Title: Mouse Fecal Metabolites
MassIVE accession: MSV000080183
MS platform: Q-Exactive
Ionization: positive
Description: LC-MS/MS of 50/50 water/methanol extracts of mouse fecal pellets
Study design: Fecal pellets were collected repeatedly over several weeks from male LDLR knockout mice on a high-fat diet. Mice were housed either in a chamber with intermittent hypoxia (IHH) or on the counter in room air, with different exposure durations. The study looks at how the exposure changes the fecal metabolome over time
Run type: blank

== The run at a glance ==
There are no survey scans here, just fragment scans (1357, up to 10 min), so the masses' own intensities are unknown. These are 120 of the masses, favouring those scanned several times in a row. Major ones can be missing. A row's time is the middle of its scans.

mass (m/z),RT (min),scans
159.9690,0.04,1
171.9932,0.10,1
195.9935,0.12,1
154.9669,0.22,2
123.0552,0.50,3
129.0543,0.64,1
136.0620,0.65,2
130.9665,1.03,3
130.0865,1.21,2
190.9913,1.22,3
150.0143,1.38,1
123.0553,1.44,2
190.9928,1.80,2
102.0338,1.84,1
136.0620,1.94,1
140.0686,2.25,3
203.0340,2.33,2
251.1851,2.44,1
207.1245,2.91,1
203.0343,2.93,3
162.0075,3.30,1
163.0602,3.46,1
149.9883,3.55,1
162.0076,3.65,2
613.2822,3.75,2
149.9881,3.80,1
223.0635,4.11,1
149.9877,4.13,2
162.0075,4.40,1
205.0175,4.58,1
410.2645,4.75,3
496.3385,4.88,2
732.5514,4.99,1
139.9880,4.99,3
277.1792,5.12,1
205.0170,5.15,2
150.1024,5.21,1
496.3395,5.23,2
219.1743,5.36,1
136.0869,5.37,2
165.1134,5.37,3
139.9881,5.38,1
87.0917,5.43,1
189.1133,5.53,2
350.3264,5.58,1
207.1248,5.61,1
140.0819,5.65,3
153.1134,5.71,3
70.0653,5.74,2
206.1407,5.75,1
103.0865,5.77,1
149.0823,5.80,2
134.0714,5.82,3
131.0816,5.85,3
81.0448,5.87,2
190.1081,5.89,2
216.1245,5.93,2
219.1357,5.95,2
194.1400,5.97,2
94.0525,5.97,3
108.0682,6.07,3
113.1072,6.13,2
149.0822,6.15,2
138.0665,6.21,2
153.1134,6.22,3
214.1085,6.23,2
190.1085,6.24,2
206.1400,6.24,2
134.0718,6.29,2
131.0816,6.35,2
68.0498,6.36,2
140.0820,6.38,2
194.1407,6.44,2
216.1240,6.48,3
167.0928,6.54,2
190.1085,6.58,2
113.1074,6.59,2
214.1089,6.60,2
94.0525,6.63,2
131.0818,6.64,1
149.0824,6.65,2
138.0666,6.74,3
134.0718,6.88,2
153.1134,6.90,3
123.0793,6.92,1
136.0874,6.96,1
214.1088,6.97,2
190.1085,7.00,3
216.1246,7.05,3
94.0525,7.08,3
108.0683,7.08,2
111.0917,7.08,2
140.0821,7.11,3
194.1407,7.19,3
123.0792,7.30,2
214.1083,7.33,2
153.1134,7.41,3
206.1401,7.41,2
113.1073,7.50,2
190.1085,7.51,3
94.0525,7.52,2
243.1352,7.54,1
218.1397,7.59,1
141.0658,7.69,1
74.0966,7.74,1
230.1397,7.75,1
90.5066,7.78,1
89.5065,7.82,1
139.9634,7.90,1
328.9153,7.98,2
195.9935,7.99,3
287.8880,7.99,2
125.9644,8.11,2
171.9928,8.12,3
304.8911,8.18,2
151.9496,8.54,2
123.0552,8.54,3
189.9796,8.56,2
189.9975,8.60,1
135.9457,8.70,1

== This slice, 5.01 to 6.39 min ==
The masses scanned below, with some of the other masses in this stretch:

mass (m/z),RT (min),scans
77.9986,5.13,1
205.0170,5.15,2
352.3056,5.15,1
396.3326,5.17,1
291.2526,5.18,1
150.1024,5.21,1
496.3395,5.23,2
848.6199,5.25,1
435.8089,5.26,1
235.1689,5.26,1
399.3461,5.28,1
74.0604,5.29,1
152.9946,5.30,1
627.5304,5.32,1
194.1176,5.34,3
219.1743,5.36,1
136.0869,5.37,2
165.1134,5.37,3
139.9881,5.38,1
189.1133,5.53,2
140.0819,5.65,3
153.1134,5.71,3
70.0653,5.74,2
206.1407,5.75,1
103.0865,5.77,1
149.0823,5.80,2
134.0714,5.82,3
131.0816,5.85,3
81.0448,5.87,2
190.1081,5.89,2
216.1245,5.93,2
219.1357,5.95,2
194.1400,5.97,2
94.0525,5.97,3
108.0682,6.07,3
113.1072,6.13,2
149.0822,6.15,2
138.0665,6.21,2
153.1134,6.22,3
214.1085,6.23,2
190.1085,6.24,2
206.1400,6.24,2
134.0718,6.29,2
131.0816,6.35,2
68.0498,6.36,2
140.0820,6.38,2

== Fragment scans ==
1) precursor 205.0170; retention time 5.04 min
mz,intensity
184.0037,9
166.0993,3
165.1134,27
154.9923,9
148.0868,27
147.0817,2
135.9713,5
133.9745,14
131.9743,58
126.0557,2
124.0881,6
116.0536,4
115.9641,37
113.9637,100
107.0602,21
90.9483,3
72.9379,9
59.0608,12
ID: Reads as inorganic or metal-containing ion. This scan alone may not settle the call. (p = 0.78)

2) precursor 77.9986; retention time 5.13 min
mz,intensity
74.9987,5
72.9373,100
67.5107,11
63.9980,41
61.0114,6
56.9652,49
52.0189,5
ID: Reads as inorganic or metal-containing ion. (p = 0.80)

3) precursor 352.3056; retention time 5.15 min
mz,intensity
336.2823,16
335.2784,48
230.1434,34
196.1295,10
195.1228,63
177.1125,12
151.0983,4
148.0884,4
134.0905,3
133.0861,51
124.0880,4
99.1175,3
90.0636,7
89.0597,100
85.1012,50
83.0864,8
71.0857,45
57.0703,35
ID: [M+NH4]+ of C18H38O5; a weak lead is 2-[2-[2-(2-decoxyethoxy)ethoxy]ethoxy]ethanol, CCCCCCCCCCOCCOCCOCCOCCO or something close to it. (p = 0.59).
Peak formulas, by exact mass:
57.0703 C4H9+
71.0857 C5H11+
83.0864 C6H11+
85.1012 C6H13+
195.1228 C8H19O5+
335.2784 C18H39O5+ loss of NH3

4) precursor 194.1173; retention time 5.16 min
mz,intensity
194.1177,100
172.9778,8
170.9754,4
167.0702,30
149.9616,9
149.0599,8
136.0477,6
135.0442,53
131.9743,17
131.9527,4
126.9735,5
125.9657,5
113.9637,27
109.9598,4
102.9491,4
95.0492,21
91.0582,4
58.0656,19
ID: Likely formula C11H15NO2 ([M+H]+, ion C11H16NO2+). This scan alone may not settle the call. (p = 0.85).
Peak formulas, by exact mass:
58.0656 C3H8N+
95.0492 C6H7O+ loss of C5H9NO
135.0442 C8H7O2+ loss of C3H9N
149.0599 C9H9O2+ loss of C2H7N
194.1177 C11H16NO2+ precursor

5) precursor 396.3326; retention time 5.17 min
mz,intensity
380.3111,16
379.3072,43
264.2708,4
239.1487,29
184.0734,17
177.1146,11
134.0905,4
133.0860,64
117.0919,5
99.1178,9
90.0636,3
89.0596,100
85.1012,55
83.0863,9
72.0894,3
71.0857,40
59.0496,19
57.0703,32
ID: [M+NH4]+ of C20H42O6; a weak lead is 2-[2-[2-[2-(2-decoxyethoxy)ethoxy]ethoxy]ethoxy]ethanol, CCCCCCCCCCOCCOCCOCCOCCOCCO or something close to it. (p = 0.52).
Peak formulas, by exact mass:
57.0703 C4H9+
59.0496 C3H7O+
71.0857 C5H11+
83.0863 C6H11+
85.1012 C6H13+
89.0596 C4H9O2+
99.1178 C7H15+
117.0919 C6H13O2+
133.0860 C6H13O3+
239.1487 C10H23O6+
264.2708 C18H34N+
379.3072 C20H43O6+ loss of NH3

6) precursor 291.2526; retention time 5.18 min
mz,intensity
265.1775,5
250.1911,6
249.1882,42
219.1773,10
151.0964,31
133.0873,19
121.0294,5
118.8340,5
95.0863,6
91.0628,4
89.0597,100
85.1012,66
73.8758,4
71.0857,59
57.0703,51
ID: [M+H]+ of C16H34O4; probably 2-[2-(2-decoxyethoxy)ethoxy]ethanol, CCCCCCCCCCOCCOCCOCCO or a near isomer. (p = 0.71). Likely class: Organooxygen compounds.
Peak formulas, by exact mass:
57.0703 C4H9+
71.0857 C5H11+
85.1012 C6H13+
95.0863 C7H11+
151.0964 C6H15O4+

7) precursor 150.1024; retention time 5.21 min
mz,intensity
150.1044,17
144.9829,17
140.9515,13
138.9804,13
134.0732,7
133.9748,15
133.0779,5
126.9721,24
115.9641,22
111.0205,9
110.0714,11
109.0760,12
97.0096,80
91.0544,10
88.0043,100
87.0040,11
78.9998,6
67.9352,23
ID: Ion formula probably C8H12N3+. This scan alone may not settle the call. Some main peaks are unassigned, so the spectrum may be mixed.

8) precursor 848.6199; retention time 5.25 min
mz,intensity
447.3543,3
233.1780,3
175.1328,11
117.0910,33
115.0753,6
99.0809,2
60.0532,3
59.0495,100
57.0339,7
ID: Likely CC(O)COC(C)COC(C)COC(C)COC(C)COC(C)COC(C)COC(C)COC(C)COC(C)COC(C)COC(C)COC(C)COC(C)CO (C42H86O15, [M+NH4]+). (p = 0.80). Likely class: Organooxygen compounds.
Possible structures for C42H86O15 [M+NH4]+ (probability):
0.80 CC(O)COC(C)COC(C)COC(C)COC(C)COC(C)COC(C)COC(C)COC(C)COC(C)COC(C)COC(C)COC(C)COC(C)CO
0.20 none of these
Peak formulas, by exact mass:
57.0339 C3H5O+
59.0495 C3H7O+
115.0753 C6H11O2+
117.0910 C6H13O2+
175.1328 C9H19O3+

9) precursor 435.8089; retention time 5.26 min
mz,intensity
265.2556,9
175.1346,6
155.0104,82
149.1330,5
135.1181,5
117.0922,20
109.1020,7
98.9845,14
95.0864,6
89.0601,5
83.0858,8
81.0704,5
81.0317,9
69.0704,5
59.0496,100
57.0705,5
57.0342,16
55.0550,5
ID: Low-mass fragments fit 109.1020 C8H13+, 95.0864 C7H11+, 89.0601 C4H9O2+, 83.0858 C6H11+, 69.0704 C5H9+, 59.0496 C3H7O+, 57.0705 C4H9+, 57.0342 C3H5O+.

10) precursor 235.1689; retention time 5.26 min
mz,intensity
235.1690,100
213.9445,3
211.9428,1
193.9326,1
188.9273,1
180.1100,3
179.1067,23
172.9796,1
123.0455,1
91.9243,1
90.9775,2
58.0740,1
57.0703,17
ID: Likely 3,5-Ditert-butyl-4-hydroxybenzaldehyde, CC(C)(C)c1cc(C=O)cc(C(C)(C)C)c1O (C15H22O2, [M+H]+). This scan alone may not settle the call. (p = 0.80).
Possible structures for C15H22O2 [M+H]+ (probability):
0.80 3,5-Ditert-butyl-4-hydroxybenzaldehyde, CC(C)(C)c1cc(C=O)cc(C(C)(C)C)c1O
0.07 3,5-Di-tert-butylsalicylaldehyde, CC(C)(C)c1cc(C=O)c(O)c(C(C)(C)C)c1
0.13 none of these
Peak formulas, by exact mass:
57.0703 C4H9+ (*C(C)(C)C)
179.1067 C11H15O2+ (*c1cc(C=O)cc(C(C)(C)C)c1O)
235.1690 C15H23O2+ precursor

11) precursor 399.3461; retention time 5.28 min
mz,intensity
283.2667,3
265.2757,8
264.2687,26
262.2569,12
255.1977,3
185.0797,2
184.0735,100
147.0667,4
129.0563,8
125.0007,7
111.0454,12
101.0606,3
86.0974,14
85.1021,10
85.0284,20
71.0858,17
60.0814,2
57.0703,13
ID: Low-mass fragments fit 86.0974 C5H12N+, 85.1021 C6H13+, 71.0858 C5H11+, 57.0703 C4H9+.

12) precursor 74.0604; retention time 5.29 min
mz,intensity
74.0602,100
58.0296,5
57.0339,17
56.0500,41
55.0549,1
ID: Likely formula C3H7NO ([M+H]+, ion C3H8NO+). (p = 0.98).
Possible structures for C3H7NO [M+H]+ (probability):
0.26 Aminoacetone, CC(=O)CN
0.04 Propanamide, CCC(N)=O
0.03 3-Aminopropanal, NCCC=O
0.67 none of these
Peak formulas, by exact mass:
56.0500 C3H6N+ loss of H2O
57.0339 C3H5O+ loss of NH3
58.0296 C2H4NO+ loss of CH4
74.0602 C3H8NO+ precursor

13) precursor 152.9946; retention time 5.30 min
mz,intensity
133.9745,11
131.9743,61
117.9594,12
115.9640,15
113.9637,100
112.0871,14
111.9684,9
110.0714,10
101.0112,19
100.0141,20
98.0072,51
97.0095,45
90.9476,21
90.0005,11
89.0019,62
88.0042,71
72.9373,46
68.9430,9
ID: Reads as inorganic or metal-containing ion. (p = 0.80)

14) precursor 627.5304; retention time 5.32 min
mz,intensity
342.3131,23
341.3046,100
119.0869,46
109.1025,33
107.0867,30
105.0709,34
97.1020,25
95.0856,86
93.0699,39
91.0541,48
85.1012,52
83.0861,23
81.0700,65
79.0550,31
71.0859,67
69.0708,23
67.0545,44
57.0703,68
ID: Ion formula probably C41H71O4+. (p = 0.51).
Peak formulas, by exact mass:
57.0703 C4H9+
67.0545 C5H7+
69.0708 C5H9+
71.0859 C5H11+
79.0550 C6H7+
81.0700 C6H9+
83.0861 C6H11+
85.1012 C6H13+
91.0541 C7H7+
93.0699 C7H9+
95.0856 C7H11+
97.1020 C7H13+
105.0709 C8H9+
107.0867 C8H11+
109.1025 C8H13+
119.0869 C9H11+
341.3046 C21H41O3+

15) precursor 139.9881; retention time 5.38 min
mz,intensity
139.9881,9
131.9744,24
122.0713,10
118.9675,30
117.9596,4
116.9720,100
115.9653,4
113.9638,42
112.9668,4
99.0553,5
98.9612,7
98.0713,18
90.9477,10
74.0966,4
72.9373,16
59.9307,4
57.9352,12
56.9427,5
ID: Reads as inorganic or metal-containing ion. (p = 0.80)

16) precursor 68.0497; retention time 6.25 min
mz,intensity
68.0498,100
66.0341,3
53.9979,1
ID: Composition C4H6N+; not identified further. This scan alone may not settle the call.

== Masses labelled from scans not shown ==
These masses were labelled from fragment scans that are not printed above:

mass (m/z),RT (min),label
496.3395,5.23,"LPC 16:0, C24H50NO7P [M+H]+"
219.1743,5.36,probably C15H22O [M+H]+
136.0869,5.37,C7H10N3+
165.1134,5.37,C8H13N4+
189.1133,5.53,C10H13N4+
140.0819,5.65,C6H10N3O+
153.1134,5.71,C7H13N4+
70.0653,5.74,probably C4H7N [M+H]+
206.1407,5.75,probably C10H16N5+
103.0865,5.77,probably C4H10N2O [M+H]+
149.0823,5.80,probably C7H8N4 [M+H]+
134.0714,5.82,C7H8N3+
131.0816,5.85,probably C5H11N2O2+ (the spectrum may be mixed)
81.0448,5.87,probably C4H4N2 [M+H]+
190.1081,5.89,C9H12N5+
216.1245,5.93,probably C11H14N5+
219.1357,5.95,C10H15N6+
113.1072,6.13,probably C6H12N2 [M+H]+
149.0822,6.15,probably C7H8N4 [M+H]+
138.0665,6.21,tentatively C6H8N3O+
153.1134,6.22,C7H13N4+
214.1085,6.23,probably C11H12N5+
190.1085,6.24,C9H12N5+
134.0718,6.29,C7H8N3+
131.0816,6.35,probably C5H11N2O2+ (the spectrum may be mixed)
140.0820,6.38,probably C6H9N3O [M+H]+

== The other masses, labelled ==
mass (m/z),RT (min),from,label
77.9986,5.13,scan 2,probably an inorganic or metal-containing ion
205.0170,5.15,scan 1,probably an inorganic or metal-containing ion
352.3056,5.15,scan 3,"tentatively 2-[2-[2-(2-decoxyethoxy)ethoxy]ethoxy]ethanol or an isomer, C18H38O5 [M+NH4]+, usually a lab contaminant"
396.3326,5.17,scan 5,"tentatively 2-[2-[2-[2-(2-decoxyethoxy)ethoxy]ethoxy]ethoxy]ethanol or an isomer, C20H42O6 [M+NH4]+, usually a lab contaminant"
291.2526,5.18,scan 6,"likely 2-[2-(2-decoxyethoxy)ethoxy]ethanol or an isomer, C16H34O4 [M+H]+, usually a lab contaminant"
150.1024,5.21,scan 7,tentatively C8H12N3+ (the spectrum may be mixed)
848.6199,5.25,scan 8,"likely CC(O)COC(C)COC(C)COC(C)COC(C)COC(C)COC(C)COC(C)COC(C)COC(C)COC(C)COC(C)COC(C)COC(C)CO, C42H86O15 [M+NH4]+, usually a lab contaminant"
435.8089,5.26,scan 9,unlabelled
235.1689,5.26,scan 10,"likely 3,5-Ditert-butyl-4-hydroxybenzaldehyde, C15H22O2 [M+H]+, usually a lab contaminant"
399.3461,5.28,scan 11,unlabelled
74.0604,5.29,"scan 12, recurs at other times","probably C3H7NO [M+H]+ (perhaps background, or a peak's tail)"
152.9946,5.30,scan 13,probably an inorganic or metal-containing ion
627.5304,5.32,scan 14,tentatively C41H71O4+
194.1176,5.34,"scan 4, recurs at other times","probably C11H15NO2 [M+H]+ (perhaps background, or a peak's tail)"
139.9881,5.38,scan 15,probably an inorganic or metal-containing ion
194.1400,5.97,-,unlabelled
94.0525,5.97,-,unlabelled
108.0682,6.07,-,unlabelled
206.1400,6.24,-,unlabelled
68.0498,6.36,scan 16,probably C4H6N+